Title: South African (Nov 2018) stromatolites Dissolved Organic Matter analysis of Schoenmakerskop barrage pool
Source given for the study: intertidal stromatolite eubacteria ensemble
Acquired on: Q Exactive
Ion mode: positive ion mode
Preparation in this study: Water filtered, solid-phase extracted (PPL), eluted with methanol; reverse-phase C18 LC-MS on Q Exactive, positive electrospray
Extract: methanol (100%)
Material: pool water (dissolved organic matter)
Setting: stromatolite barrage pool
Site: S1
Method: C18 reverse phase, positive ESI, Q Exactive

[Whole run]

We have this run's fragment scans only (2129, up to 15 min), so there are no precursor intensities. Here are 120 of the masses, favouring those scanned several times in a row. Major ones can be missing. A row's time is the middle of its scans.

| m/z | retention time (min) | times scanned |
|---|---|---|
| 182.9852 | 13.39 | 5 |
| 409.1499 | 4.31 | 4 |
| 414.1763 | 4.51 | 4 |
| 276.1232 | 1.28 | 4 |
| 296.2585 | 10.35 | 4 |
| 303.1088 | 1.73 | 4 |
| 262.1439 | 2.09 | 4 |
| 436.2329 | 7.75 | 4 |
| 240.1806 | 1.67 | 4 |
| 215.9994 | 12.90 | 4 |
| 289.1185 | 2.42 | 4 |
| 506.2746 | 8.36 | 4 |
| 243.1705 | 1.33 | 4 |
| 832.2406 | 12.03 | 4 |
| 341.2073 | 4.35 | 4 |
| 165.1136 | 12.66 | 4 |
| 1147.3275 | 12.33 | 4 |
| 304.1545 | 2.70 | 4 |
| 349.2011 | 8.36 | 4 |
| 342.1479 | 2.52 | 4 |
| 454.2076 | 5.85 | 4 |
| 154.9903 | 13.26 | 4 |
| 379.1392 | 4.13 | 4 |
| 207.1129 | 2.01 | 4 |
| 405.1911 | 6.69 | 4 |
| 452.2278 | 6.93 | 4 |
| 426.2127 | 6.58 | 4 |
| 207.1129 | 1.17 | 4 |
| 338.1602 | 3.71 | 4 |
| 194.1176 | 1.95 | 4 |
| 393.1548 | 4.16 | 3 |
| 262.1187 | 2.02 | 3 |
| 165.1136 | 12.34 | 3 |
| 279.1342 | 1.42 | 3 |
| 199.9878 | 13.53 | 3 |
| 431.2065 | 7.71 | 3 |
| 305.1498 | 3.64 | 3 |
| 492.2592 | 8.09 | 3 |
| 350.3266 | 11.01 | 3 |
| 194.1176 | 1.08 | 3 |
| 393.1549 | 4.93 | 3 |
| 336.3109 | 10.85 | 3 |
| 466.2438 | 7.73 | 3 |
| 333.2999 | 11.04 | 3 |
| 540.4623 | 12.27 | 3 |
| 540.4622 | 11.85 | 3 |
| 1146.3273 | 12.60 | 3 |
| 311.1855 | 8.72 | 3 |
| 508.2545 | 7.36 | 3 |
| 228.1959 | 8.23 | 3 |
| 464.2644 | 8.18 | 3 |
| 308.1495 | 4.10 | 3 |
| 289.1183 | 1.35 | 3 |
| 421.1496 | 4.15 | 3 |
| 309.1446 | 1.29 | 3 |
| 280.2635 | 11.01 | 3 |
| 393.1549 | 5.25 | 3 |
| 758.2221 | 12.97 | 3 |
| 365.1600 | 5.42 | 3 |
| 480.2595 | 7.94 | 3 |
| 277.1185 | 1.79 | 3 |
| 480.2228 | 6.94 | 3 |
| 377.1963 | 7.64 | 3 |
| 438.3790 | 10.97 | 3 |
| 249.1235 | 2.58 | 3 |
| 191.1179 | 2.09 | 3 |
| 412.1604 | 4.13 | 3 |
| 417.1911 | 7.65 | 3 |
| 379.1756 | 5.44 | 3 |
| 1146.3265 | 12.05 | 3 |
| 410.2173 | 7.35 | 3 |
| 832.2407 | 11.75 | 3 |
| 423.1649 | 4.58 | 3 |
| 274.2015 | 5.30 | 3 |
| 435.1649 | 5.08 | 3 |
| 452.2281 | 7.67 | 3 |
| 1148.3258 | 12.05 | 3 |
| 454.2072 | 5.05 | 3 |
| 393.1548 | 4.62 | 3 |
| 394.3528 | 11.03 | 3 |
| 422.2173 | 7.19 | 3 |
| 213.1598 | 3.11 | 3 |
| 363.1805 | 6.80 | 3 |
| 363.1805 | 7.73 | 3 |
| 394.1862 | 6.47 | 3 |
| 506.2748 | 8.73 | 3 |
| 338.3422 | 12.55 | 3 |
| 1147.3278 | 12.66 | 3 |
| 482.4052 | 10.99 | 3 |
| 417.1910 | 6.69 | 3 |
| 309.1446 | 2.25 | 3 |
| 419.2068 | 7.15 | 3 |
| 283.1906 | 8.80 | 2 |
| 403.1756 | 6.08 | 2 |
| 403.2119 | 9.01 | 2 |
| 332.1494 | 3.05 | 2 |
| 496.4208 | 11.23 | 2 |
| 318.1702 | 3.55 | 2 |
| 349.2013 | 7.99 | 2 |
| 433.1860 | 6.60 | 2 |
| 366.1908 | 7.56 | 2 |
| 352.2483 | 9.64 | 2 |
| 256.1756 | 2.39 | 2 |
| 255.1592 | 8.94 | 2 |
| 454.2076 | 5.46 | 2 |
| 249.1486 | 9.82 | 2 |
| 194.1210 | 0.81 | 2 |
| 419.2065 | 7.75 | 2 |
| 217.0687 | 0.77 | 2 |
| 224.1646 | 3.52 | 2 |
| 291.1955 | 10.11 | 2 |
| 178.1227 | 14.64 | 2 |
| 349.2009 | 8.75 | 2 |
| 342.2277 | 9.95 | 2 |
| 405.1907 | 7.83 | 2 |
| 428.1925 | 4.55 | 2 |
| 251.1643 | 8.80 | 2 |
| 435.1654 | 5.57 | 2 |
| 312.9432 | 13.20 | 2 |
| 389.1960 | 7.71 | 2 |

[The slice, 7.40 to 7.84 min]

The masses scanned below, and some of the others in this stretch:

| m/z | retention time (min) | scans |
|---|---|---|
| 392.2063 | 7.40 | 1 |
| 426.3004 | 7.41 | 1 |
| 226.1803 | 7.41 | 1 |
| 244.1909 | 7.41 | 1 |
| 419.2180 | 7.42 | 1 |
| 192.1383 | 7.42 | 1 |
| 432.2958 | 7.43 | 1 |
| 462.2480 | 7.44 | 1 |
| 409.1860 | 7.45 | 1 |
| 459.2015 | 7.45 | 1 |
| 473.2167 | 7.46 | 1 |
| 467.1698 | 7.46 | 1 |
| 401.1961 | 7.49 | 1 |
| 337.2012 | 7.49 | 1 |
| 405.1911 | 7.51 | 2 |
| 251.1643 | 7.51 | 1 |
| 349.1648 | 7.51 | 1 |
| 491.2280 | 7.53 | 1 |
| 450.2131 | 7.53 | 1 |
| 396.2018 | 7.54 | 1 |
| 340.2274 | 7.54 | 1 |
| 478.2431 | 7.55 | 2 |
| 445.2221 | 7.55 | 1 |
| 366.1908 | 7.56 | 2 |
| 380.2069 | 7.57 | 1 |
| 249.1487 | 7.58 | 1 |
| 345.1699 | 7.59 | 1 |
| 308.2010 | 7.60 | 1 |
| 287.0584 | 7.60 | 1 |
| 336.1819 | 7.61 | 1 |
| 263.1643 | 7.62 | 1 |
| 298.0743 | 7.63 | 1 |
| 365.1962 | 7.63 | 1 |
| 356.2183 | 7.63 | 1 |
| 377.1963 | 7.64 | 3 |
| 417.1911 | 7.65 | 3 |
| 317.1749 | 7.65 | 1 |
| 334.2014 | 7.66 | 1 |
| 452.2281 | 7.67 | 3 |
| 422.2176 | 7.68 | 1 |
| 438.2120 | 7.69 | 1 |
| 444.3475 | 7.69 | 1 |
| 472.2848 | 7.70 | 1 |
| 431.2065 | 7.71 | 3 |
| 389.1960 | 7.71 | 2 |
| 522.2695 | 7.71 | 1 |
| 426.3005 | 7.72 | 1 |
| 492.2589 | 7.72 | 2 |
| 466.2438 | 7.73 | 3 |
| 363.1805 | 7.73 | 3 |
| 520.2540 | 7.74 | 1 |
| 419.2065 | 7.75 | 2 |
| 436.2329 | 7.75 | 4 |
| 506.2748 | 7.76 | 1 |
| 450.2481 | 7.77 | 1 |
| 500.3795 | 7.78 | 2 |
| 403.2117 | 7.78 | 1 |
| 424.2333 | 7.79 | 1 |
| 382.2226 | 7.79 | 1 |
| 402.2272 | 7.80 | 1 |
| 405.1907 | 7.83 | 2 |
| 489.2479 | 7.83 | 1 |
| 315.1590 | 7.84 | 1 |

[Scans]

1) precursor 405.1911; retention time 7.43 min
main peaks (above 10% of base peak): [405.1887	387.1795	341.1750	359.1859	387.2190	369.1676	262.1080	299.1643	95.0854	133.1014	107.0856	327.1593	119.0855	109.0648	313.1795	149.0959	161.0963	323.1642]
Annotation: Ion formula C22H29O7+; adduct and structure open. Confidence 0.99.
Fragment ions:
- 405.1887 precursor
- 387.1795 C22H27O6+ (loss of H2O)
- 359.1859 C21H27O5+ (loss of CH2O2)
- 341.1750 C21H25O4+ (loss of CH2O2 + H2O)
- 327.1593 C20H23O4+ (loss of C2H6O3)
- 323.1642 C21H23O3+
- 313.1795 C20H25O3+ (loss of C2H4O4)
- 299.1643 C19H23O3+
- 161.0963 C11H13O+
- 149.0959 C10H13O+
- 133.1014 C10H13+
- 119.0855 C9H11+
- 109.0648 C7H9O+
- 107.0856 C8H11+
- 95.0854 C7H11+

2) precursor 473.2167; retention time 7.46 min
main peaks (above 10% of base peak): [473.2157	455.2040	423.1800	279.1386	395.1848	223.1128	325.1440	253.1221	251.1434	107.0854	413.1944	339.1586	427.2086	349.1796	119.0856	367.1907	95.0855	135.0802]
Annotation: Ion formula C26H33O8+; adduct and structure open. Confidence 0.98.
Fragment ions:
- 473.2157 precursor
- 423.1800 C25H27O6+
- 413.1944 C24H29O6+ (loss of C2H4O2)
- 395.1848 C24H27O5+ (loss of C2H6O3)
- 367.1907 C23H27O4+
- 349.1796 C23H25O3+
- 339.1586 C21H23O4+
- 325.1440 C20H21O4+
- 279.1386 C19H19O2+
- 253.1221 C17H17O2+
- 251.1434 C18H19O+
- 135.0802 C9H11O+
- 119.0856 C9H11+
- 107.0854 C8H11+
- 95.0855 C7H11+

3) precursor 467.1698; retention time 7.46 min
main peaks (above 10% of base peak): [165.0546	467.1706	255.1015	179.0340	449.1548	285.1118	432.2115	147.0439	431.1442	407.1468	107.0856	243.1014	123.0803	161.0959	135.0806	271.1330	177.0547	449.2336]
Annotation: Ion formula C26H27O8+; adduct and structure open. Confidence 0.97.
Fragment ions:
- 467.1706 precursor
- 285.1118 C17H17O4+
- 271.1330 C17H19O3+
- 255.1015 C16H15O3+
- 243.1014 C15H15O3+
- 179.0340 C9H7O4+
- 177.0547 C10H9O3+
- 165.0546 C9H9O3+
- 161.0959 C11H13O+
- 147.0439 C9H7O2+
- 135.0806 C9H11O+
- 123.0803 C8H11O+
- 107.0856 C8H11+

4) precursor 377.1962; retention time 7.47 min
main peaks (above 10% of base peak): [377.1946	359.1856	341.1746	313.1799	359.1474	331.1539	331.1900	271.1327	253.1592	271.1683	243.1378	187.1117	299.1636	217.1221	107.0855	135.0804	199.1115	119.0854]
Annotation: Ion C21H29O6+, likely [M+H]+ of C21H28O6; structure open. Confidence 0.80.
Fragment ions:
- 377.1946 precursor
- 359.1856 C21H27O5+ (loss of H2O)
- 341.1746 C21H25O4+ (loss of 2 H2O)
- 331.1900 C20H27O4+ (loss of CH2O2)
- 331.1539 C19H23O5+ (loss of C2H6O)
- 313.1799 C20H25O3+ (loss of CH2O2 + H2O)
- 299.1636 C19H23O3+ (loss of C2H6O3)
- 271.1683 C18H23O2+
- 271.1327 C17H19O3+
- 253.1592 C18H21O+
- 243.1378 C16H19O2+
- 217.1221 C14H17O2+
- 199.1115 C14H15O+
- 187.1117 C13H15O+
- 135.0804 C9H11O+
- 119.0854 C9H11+
- 107.0855 C8H11+

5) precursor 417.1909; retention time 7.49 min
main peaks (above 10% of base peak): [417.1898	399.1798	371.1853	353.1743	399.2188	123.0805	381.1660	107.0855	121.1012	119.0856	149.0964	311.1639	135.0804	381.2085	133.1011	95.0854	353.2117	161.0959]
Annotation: Best ion formula, uncertain: C23H29O7+. Confidence 0.58.
Fragment ions:
- 417.1898 precursor
- 399.1798 C23H27O6+ (loss of H2O)
- 371.1853 C22H27O5+ (loss of CH2O2)
- 353.1743 C22H25O4+ (loss of CH2O2 + H2O)
- 311.1639 C20H23O3+
- 161.0959 C11H13O+
- 149.0964 C10H13O+
- 135.0804 C9H11O+
- 133.1011 C10H13+
- 123.0805 C8H11O+
- 121.1012 C9H13+
- 119.0856 C9H11+
- 107.0855 C8H11+
- 95.0854 C7H11+

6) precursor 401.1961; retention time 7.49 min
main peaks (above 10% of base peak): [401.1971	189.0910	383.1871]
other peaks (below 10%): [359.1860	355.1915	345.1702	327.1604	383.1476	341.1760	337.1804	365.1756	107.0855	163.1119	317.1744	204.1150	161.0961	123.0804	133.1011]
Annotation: Ion formula C23H29O6+; adduct and structure open. Confidence 1.00.
Fragment ions:
- 401.1971 precursor
- 365.1756 C23H25O4+ (loss of 2 H2O)
- 359.1860 C21H27O5+ (loss of C2H2O)
- 355.1915 C22H27O4+ (loss of CH2O2)
- 345.1702 C20H25O5+ (loss of C3H4O)
- 337.1804 C22H25O3+ (loss of CH2O2 + H2O)
- 317.1744 C19H25O4+ (loss of C4H4O2)
- 204.1150 C13H16O2+•
- 189.0910 C12H13O2+
- 163.1119 C11H15O+
- 161.0961 C11H13O+
- 133.1011 C10H13+
- 123.0804 C8H11O+
- 107.0855 C8H11+
Ranked candidates for C23H28O6 [M+H]+:
- CC12CCC(=O)C=C1CC(C(=O)O)C1C3CCC4(CCC(=O)O4)C3(C)CC3OC312, p=0.18
- CC12CC3OC34C(C3CC5(CC(=O)CCC54C)OC3=O)C1CCC21CCC(=O)O1, p=0.06
- not listed, p=0.76

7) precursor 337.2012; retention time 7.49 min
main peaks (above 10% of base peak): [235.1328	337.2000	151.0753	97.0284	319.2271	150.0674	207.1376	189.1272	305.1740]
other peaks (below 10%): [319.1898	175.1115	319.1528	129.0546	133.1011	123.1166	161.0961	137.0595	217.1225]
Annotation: Ion formula C19H29O5+; adduct and structure open. Confidence 0.98.
Fragment ions:
- 337.2000 precursor
- 319.1898 C19H27O4+ (loss of H2O)
- 305.1740 C18H25O4+ (loss of CH4O)
- 235.1328 C14H19O3+
- 217.1225 C14H17O2+
- 207.1376 C13H19O2+
- 189.1272 C13H17O+
- 175.1115 C12H15O+
- 161.0961 C11H13O+
- 151.0753 C9H11O2+
- 150.0674 C9H10O2+•
- 137.0595 C8H9O2+
- 133.1011 C10H13+
- 129.0546 C6H9O3+
- 123.1166 C9H15+
- 97.0284 C5H5O2+

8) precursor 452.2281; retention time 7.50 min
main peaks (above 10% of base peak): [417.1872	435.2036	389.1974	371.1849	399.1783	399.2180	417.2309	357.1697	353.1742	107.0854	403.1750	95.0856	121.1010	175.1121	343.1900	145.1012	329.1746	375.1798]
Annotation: Ion C23H34NO8+, likely [M+NH4]+ of C23H30O8; structure open. Confidence 0.97.
Fragment ions:
- 403.1750 C22H27O7+
- 375.1798 C21H27O6+ (loss of C2H7NO2)
- 371.1849 C22H27O5+
- 357.1697 C21H25O5+
- 353.1742 C22H25O4+
- 343.1900 C21H27O4+
- 329.1746 C20H25O4+
- 175.1121 C12H15O+
- 145.1012 C11H13+
- 121.1010 C9H13+
- 107.0854 C8H11+
- 95.0856 C7H11+

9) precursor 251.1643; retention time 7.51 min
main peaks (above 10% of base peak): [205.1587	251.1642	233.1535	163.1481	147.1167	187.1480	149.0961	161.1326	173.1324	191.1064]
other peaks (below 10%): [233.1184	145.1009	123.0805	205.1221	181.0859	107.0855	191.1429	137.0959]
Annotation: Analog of Damsin (C=C1C(=O)OC2C1CCC(C)C1CCC(=O)C12C); mass difference +2.0157, +H2. Likely C15H22O3, observed as [M+H]+. Suggests two more hydrogens (a reduced form). The link is tentative.
Fragment ions:
- 251.1642 precursor
- 233.1535 C15H21O2+ (loss of H2O)
- 205.1587 C14H21O+ (loss of CH2O2)
- 191.1429 C13H19O+ (loss of C2H4O2)
- 191.1064 C12H15O2+ (loss of C3H8O)
- 187.1480 C14H19+ (loss of CH2O2 + H2O)
- 173.1324 C13H17+ (loss of C2H6O3)
- 163.1481 C12H19+ (loss of C3H4O3)
- 161.1326 C12H17+ (loss of C3H6O3)
- 149.0961 C10H13O+
- 147.1167 C11H15+
- 145.1009 C11H13+
- 137.0959 C9H13O+
- 123.0805 C8H11O+
- 107.0855 C8H11+

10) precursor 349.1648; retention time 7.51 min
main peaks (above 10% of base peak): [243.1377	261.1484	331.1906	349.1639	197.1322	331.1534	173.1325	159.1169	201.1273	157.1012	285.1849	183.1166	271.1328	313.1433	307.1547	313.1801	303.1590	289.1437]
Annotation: Ion formula C19H25O6+; adduct and structure open. Confidence 1.00.
Fragment ions:
- 349.1639 precursor
- 331.1534 C19H23O5+ (loss of H2O)
- 313.1433 C19H21O4+ (loss of 2 H2O)
- 307.1547 C17H23O5+ (loss of C2H2O)
- 303.1590 C18H23O4+ (loss of CH2O2)
- 289.1437 C17H21O4+ (loss of C2H4O2)
- 271.1328 C17H19O3+ (loss of C2H6O3)
- 261.1484 C16H21O3+ (loss of C3H4O3)
- 243.1377 C16H19O2+
- 201.1273 C14H17O+
- 197.1322 C15H17+
- 183.1166 C14H15+
- 173.1325 C13H17+
- 159.1169 C12H15+
- 157.1012 C12H13+

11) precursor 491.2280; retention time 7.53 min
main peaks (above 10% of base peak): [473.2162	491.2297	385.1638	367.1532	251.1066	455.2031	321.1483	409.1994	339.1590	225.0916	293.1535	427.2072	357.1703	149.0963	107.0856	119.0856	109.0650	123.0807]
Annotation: Ion formula C26H35O9+; adduct and structure open. Confidence 0.96.
Fragment ions:
- 491.2297 precursor
- 473.2162 C26H33O8+ (loss of H2O)
- 385.1638 C22H25O6+
- 357.1703 C21H25O5+
- 339.1590 C21H23O4+
- 293.1535 C20H21O2+
- 251.1066 C17H15O2+
- 225.0916 C15H13O2+
- 149.0963 C10H13O+
- 123.0807 C8H11O+
- 119.0856 C9H11+
- 109.0650 C7H9O+
- 107.0856 C8H11+

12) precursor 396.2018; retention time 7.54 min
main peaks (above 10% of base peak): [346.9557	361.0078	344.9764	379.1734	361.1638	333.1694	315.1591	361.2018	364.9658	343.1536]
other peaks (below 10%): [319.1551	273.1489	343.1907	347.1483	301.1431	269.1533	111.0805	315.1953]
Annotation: Ion C20H30NO7+, likely [M+NH4]+ of C20H26O7; structure open. Some main peaks are unassigned, so the spectrum may be mixed.

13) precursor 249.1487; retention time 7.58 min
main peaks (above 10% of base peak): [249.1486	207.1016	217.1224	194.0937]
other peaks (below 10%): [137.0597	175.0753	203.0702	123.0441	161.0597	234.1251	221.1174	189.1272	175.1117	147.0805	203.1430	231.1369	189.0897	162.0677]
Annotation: Ion formula C15H21O3+; adduct and structure open. Confidence 1.00.
Fragment ions:
- 249.1486 precursor
- 234.1251 C14H18O3+•
- 221.1174 C13H17O3+ (loss of C2H4)
- 217.1224 C14H17O2+ (loss of CH4O)
- 207.1016 C12H15O3+ (loss of C3H6)
- 203.1430 C14H19O+ (loss of CH2O2)
- 194.0937 C11H14O3+•
- 189.1272 C13H17O+ (loss of C2H4O2)
- 175.1117 C12H15O+ (loss of C3H6O2)
- 175.0753 C11H11O2+ (loss of C4H10O)
- 161.0597 C10H9O2+ (loss of C5H12O)
- 147.0805 C10H11O+
- 137.0597 C8H9O2+
- 123.0441 C7H7O2+

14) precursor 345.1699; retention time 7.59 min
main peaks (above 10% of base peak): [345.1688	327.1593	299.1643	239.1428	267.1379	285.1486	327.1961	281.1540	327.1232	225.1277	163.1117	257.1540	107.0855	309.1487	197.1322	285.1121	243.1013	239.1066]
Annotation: Ion formula C20H25O5+; adduct and structure open. Confidence 1.00.
Fragment ions:
- 345.1688 precursor
- 327.1593 C20H23O4+ (loss of H2O)
- 309.1487 C20H21O3+ (loss of 2 H2O)
- 299.1643 C19H23O3+ (loss of CH2O2)
- 285.1486 C18H21O3+ (loss of C2H4O2)
- 285.1121 C17H17O4+ (loss of C3H8O)
- 281.1540 C19H21O2+ (loss of CH2O2 + H2O)
- 267.1379 C18H19O2+ (loss of C2H6O3)
- 257.1540 C17H21O2+ (loss of C3H4O3)
- 243.1013 C15H15O3+
- 239.1428 C17H19O+
- 239.1066 C16H15O2+
- 225.1277 C16H17O+
- 197.1322 C15H17+
- 163.1117 C11H15O+
- 107.0855 C8H11+

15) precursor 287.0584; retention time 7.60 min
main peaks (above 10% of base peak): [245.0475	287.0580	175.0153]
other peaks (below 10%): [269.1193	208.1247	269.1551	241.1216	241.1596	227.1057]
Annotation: Ion formula C15H12ClN2O2+; adduct and structure open. Confidence 0.99.
Fragment ions:
- 287.0580 precursor
- 245.0475 C13H10ClN2O+ (loss of C2H2O)

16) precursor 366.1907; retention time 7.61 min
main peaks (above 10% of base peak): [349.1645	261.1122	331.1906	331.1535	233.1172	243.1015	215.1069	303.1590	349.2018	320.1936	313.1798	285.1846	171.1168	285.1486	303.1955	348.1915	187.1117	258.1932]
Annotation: Ion C19H28NO6+, likely [M+NH4]+ of C19H24O6; structure open. Confidence 0.96.
Fragment ions:
- 349.1645 C19H25O6+ (loss of NH3)
- 331.1535 C19H23O5+ (loss of H2O + NH3)
- 303.1590 C18H23O4+ (loss of CH5NO2)
- 285.1486 C18H21O3+
- 261.1122 C15H17O4+
- 233.1172 C14H17O3+
- 215.1069 C14H15O2+
- 187.1117 C13H15O+
- 171.1168 C13H15+

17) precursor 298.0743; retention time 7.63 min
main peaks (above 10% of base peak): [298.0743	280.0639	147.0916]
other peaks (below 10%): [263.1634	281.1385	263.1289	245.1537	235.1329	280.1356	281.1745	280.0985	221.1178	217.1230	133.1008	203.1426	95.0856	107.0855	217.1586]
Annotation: Mass differences fit H2O to 280.0639. Low-mass fragments fit 133.1008 C10H13+, 107.0855 C8H11+, 95.0856 C7H11+. No confident formula. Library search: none.

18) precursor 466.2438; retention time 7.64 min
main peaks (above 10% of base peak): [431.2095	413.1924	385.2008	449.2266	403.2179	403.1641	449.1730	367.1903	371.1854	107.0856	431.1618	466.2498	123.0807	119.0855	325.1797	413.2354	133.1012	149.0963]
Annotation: Ion C24H36NO8+, likely [M+NH4]+ of C24H32O8; structure open. Confidence 0.93.
Fragment ions:
- 385.2008 C23H29O5+
- 371.1854 C22H27O5+
- 367.1903 C23H27O4+
- 325.1797 C21H25O3+
- 149.0963 C10H13O+
- 133.1012 C10H13+
- 123.0807 C8H11O+
- 119.0855 C9H11+
- 107.0856 C8H11+

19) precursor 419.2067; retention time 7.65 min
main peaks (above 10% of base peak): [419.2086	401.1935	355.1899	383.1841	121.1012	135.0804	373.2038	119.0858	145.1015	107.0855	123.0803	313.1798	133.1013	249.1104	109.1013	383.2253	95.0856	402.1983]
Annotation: Ion C23H31O7+, likely [M+H]+ of C23H30O7; structure open. Confidence 0.78.
Fragment ions:
- 419.2086 precursor
- 383.1841 C23H27O5+ (loss of 2 H2O)
- 355.1899 C22H27O4+ (loss of CH2O2 + H2O)
- 313.1798 C20H25O3+
- 145.1015 C11H13+
- 135.0804 C9H11O+
- 133.1013 C10H13+
- 123.0803 C8H11O+
- 121.1012 C9H13+
- 119.0858 C9H11+
- 109.1013 C8H13+
- 107.0855 C8H11+
- 95.0856 C7H11+

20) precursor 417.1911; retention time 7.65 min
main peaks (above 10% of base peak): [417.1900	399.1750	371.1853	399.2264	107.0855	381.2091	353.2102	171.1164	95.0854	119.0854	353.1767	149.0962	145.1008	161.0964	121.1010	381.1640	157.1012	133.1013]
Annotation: Comes out with scan 8, and the two masses fit one molecule, C23H30O8, as [M+NH4]+ there and [M+H-H2O]+ here. The ion is then C23H29O7+.
Fragment ions:
- 417.1900 precursor
- 371.1853 C22H27O5+ (loss of CH2O2)
- 171.1164 C13H15+
- 161.0964 C11H13O+
- 157.1012 C12H13+
- 149.0962 C10H13O+
- 145.1008 C11H13+
- 133.1013 C10H13+
- 121.1010 C9H13+
- 119.0854 C9H11+
- 107.0855 C8H11+
- 95.0854 C7H11+

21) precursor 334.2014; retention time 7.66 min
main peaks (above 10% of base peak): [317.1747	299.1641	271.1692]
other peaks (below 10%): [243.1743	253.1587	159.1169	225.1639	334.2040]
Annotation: Ion C19H28NO4+, likely [M+NH4]+ of C19H24O4; structure open. Confidence 0.98.
Fragment ions:
- 334.2040 precursor
- 317.1747 C19H25O4+ (loss of NH3)
- 299.1641 C19H23O3+ (loss of H2O + NH3)
- 271.1692 C18H23O2+ (loss of CH5NO2)
- 253.1587 C18H21O+
- 243.1743 C17H23O+ (loss of C2H5NO3)
- 225.1639 C17H21+
- 159.1169 C12H15+

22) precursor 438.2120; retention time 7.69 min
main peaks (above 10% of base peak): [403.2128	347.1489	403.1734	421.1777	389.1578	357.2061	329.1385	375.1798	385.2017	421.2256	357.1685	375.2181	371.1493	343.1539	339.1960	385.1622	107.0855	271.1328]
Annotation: Ion C22H32NO8+, likely [M+NH4]+ of C22H28O8; structure open. Confidence 0.91.
Fragment ions:
- 375.1798 C21H27O6+ (loss of CH5NO2)
- 371.1493 C21H23O6+
- 357.1685 C21H25O5+
- 347.1489 C19H23O6+ (loss of C3H9NO2)
- 343.1539 C20H23O5+
- 329.1385 C19H21O5+
- 271.1328 C17H19O3+
- 107.0855 C8H11+

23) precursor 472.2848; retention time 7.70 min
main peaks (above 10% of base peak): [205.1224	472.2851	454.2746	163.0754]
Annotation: Ion C31H38NO3+, likely [M+H]+ of C31H37NO3; structure open. Confidence 0.96. Likely class: Benzene and substituted derivatives.
Fragment ions:
- 472.2851 precursor
- 454.2746 C31H36NO2+ (loss of H2O)
- 205.1224 C13H17O2+
- 163.0754 C10H11O2+

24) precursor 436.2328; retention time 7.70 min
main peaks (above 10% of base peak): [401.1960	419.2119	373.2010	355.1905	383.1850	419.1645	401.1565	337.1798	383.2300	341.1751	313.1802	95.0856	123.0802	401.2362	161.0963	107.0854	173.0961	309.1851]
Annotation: Elutes with scan 19, and the two masses fit one molecule, C23H30O7, as [M+H]+ there and [M+NH4]+ here. That would make the ion C23H34NO7+.
Fragment ions:
- 401.1960 C23H29O6+ (loss of H2O + NH3)
- 383.2300 C20H33NO6+•
- 383.1850 C23H27O5+ (loss of 2 H2O + NH3)
- 373.2010 C22H29O5+ (loss of CH5NO2)
- 355.1905 C22H27O4+
- 341.1751 C21H25O4+
- 337.1798 C22H25O3+
- 313.1802 C20H25O3+
- 309.1851 C21H25O2+
- 173.0961 C12H13O+
- 161.0963 C11H13O+
- 123.0802 C8H11O+
- 107.0854 C8H11+
- 95.0856 C7H11+

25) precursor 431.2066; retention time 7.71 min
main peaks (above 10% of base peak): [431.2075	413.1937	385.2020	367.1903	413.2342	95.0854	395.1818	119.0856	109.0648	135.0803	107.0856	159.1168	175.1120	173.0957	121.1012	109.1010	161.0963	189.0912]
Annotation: Appears at about the same time as scan 18, and together they fit one molecule, C24H32O8, as [M+NH4]+ there and [M+H-H2O]+ here. That would make the ion C24H31O7+.
Fragment ions:
- 431.2075 precursor
- 385.2020 C23H29O5+ (loss of CH2O2)
- 367.1903 C23H27O4+ (loss of CH2O2 + H2O)
- 189.0912 C12H13O2+
- 175.1120 C12H15O+
- 173.0957 C12H13O+
- 161.0963 C11H13O+
- 159.1168 C12H15+
- 135.0803 C9H11O+
- 121.1012 C9H13+
- 119.0856 C9H11+
- 109.1010 C8H13+
- 109.0648 C7H9O+
- 107.0856 C8H11+
- 95.0854 C7H11+
Ranked candidates for C24H30O7 [M+H]+:
- Terretonin C, C=C1CC2(O)C3(C)CCC(=O)C(C)(C)C3=C(O)C(=O)C2(C)C2C(=O)OC(C)C(=O)C12C, p=0.39
- CC1OC2OC(=O)C3(C)CC4=C(CO)C5=C(CCC4(C)C(C1=O)C23)C(C)(C)OC(=O)C5, p=0.07
- CC1OC2OC(=O)C3(C)CC4C(C)C5=C(CC(=O)C4(C)C(C1=O)C23)C(C)(C)OC(=O)C5 (in silico), p=0.03
- C=C1CC2C3(C)C(=C(O)C(=O)C2(C)C2C(=O)OC(C)C(=O)C12C)C(C)(C)C(=O)CC3O (in silico), p=0.03
- not listed, p=0.48

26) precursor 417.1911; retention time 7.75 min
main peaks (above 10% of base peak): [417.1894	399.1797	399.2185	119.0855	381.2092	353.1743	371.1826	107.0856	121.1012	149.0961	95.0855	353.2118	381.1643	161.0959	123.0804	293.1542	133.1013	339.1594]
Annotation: This mass peaks at the same time as that of scan 8, and the two masses fit one molecule, C23H30O8, as [M+NH4]+ there and [M+H-H2O]+ here. That would make the ion C23H29O7+.
Fragment ions:
- 417.1894 precursor
- 399.1797 C23H27O6+ (loss of H2O)
- 353.1743 C22H25O4+ (loss of CH2O2 + H2O)
- 339.1594 C21H23O4+ (loss of C2H6O3)
- 293.1542 C20H21O2+
- 161.0959 C11H13O+
- 149.0961 C10H13O+
- 133.1013 C10H13+
- 123.0804 C8H11O+
- 121.1012 C9H13+
- 119.0855 C9H11+
- 107.0856 C8H11+
- 95.0855 C7H11+

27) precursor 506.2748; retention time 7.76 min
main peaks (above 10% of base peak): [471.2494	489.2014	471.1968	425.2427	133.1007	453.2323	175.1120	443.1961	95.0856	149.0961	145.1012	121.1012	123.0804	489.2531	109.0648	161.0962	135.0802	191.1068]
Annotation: Best ion formula, uncertain: C27H40NO8+. Another ion of the same compound would help confirm this. Confidence 0.80.
Fragment ions:
- 191.1068 C12H15O2+
- 175.1120 C12H15O+
- 161.0962 C11H13O+
- 149.0961 C10H13O+
- 145.1012 C11H13+
- 135.0802 C9H11O+
- 133.1007 C10H13+
- 123.0804 C8H11O+
- 121.1012 C9H13+
- 109.0648 C7H9O+
- 95.0856 C7H11+

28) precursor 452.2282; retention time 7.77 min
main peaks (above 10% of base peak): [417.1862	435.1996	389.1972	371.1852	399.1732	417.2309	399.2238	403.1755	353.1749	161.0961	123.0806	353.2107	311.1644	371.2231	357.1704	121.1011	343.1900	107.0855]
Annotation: Ion formula C23H34NO8+; adduct and structure open. Confidence 1.00.
Fragment ions:
- 403.1755 C22H27O7+
- 399.2238 C20H33NO7+•
- 371.1852 C22H27O5+
- 357.1704 C21H25O5+
- 353.1749 C22H25O4+
- 343.1900 C21H27O4+
- 311.1644 C20H23O3+
- 161.0961 C11H13O+
- 123.0806 C8H11O+
- 121.1011 C9H13+
- 107.0855 C8H11+

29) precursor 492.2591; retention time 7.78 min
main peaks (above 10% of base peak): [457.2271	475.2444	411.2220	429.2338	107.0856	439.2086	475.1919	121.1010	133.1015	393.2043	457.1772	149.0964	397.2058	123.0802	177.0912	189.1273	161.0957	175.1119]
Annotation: Ion C26H38NO8+, likely [M+NH4]+ of C26H34O8; structure open. Confidence 0.91.
Fragment ions:
- 189.1273 C13H17O+
- 177.0912 C11H13O2+
- 175.1119 C12H15O+
- 161.0957 C11H13O+
- 149.0964 C10H13O+
- 133.1015 C10H13+
- 123.0802 C8H11O+
- 121.1010 C9H13+
- 107.0856 C8H11+

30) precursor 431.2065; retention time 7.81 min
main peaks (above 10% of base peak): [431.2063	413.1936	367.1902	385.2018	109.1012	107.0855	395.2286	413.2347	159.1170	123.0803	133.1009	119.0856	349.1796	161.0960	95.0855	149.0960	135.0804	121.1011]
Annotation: Elutes with scan 18, and the two masses fit one molecule, C24H32O8, as [M+NH4]+ there and [M+H-H2O]+ here. That would make the ion C24H31O7+.
Fragment ions:
- 431.2063 precursor
- 385.2018 C23H29O5+ (loss of CH2O2)
- 367.1902 C23H27O4+ (loss of CH2O2 + H2O)
- 349.1796 C23H25O3+
- 161.0960 C11H13O+
- 159.1170 C12H15+
- 149.0960 C10H13O+
- 135.0804 C9H11O+
- 133.1009 C10H13+
- 123.0803 C8H11O+
- 121.1011 C9H13+
- 119.0856 C9H11+
- 109.1012 C8H13+
- 107.0855 C8H11+
- 95.0855 C7H11+
Ranked candidates for C24H30O7 [M+H]+:
- Terretonin C, C=C1CC2(O)C3(C)CCC(=O)C(C)(C)C3=C(O)C(=O)C2(C)C2C(=O)OC(C)C(=O)C12C, p=0.19
- not listed, p=0.81

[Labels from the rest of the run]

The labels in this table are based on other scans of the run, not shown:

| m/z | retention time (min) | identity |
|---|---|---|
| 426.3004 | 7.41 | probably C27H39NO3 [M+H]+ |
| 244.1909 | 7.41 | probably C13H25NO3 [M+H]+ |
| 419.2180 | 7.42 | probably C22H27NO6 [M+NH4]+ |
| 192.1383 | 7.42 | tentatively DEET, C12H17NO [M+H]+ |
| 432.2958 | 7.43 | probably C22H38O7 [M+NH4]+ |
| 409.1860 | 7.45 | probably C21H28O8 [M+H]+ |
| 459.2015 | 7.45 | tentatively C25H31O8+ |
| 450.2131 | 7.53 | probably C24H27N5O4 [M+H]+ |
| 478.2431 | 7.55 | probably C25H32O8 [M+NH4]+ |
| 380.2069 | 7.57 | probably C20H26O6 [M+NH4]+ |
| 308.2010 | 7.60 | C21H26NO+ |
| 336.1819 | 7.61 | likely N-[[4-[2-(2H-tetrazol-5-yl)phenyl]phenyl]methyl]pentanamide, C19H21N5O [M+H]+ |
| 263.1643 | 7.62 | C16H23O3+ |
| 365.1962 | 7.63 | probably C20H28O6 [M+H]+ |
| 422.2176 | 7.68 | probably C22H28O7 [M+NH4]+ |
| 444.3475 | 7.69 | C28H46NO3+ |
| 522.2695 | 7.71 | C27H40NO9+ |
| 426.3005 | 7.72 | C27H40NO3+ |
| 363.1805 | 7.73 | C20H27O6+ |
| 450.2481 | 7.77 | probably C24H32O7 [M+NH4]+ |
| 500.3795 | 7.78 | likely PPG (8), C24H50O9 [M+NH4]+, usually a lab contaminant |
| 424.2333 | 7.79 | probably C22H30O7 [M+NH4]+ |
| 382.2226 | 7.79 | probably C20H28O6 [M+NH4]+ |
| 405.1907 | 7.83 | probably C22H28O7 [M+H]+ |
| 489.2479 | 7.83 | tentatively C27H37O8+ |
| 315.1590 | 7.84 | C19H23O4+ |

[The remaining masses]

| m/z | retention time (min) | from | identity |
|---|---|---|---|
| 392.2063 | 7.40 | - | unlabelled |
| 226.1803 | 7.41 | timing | probably [M+H-H2O]+ of the molecule that gives 244.1909 (C13H25NO3) |
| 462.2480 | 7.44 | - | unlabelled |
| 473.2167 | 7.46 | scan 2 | C26H33O8+ |
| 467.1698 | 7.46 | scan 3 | C26H27O8+ |
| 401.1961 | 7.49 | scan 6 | C23H29O6+ |
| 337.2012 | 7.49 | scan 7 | C19H29O5+ |
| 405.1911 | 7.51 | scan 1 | C22H29O7+ |
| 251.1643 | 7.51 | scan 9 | probably C15H22O3 [M+H]+ |
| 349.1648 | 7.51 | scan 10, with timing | probably [M+H]+ of the molecule that gives 366.1908 (C19H24O6) |
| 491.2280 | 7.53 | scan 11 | C26H35O9+ |
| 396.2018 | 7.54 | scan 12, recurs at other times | probably C20H26O7 [M+NH4]+ (the spectrum may be mixed) (perhaps background, or a peak's tail) |
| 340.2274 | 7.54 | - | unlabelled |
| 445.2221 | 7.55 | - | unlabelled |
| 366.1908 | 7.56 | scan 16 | probably C19H24O6 [M+NH4]+ |
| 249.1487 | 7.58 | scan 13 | C15H21O3+ |
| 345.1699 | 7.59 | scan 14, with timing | probably [M+H-H2O]+ of the molecule that gives 380.2069 (C20H26O6) |
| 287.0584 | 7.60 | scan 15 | C15H12ClN2O2+ |
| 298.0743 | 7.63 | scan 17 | unlabelled |
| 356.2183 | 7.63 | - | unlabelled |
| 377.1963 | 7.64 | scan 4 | probably C21H28O6 [M+H]+ |
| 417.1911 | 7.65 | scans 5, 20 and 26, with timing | probably [M+H-H2O]+ of the molecule that gives 452.2281 (C23H30O8) |
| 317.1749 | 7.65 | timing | probably [M+H]+ of the molecule that gives 334.2014 (C19H24O4) |
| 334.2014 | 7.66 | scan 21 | probably C19H24O4 [M+NH4]+ |
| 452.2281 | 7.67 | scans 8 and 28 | probably C23H30O8 [M+NH4]+ |
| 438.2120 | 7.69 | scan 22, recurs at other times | probably C22H28O8 [M+NH4]+ (perhaps background, or a peak's tail) |
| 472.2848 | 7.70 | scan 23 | probably C31H37NO3 [M+H]+ |
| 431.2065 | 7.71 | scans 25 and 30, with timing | probably [M+H-H2O]+ of the molecule that gives 466.2438 (C24H32O8) |
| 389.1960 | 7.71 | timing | probably [M+H-H2O]+ of the molecule that gives 424.2333 (C22H30O7) |
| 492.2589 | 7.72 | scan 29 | probably C26H34O8 [M+NH4]+ |
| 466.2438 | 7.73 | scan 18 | probably C24H32O8 [M+NH4]+ |
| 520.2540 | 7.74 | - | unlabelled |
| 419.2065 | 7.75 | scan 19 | probably C23H30O7 [M+H]+ |
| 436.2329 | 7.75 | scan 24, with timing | probably [M+NH4]+ of the molecule that gives 419.2065 (C23H30O7) |
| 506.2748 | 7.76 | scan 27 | tentatively C27H40NO8+ |
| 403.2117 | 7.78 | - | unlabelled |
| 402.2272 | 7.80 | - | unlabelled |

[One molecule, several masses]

- At 7.41 min, 2 masses probably come from one molecule, C13H25NO3: 244.1909 [M+H]+ and 226.1803 [M+H-H2O]+.
- At 7.56 min, 2 masses probably come from one molecule, C19H24O6: 366.1908 [M+NH4]+ and 349.1648 [M+H]+.
- At 7.57 min, 2 masses probably come from one molecule, C20H26O6: 380.2069 [M+NH4]+ and 345.1699 [M+H-H2O]+.
- At 7.66 min, 2 masses probably come from one molecule, C19H24O4: 334.2014 [M+NH4]+ and 317.1749 [M+H]+.
- At 7.67 min, 2 masses probably come from one molecule, C23H30O8: 452.2281 [M+NH4]+ and 417.1911 [M+H-H2O]+.
- At 7.73 min, 2 masses probably come from one molecule, C24H32O8: 466.2438 [M+NH4]+ and 431.2065 [M+H-H2O]+.
- At 7.75 min, 2 masses probably come from one molecule, C23H30O7: 419.2065 [M+H]+ and 436.2329 [M+NH4]+.
- At 7.79 min, 2 masses probably come from one molecule, C22H30O7: 424.2333 [M+NH4]+ and 389.1960 [M+H-H2O]+.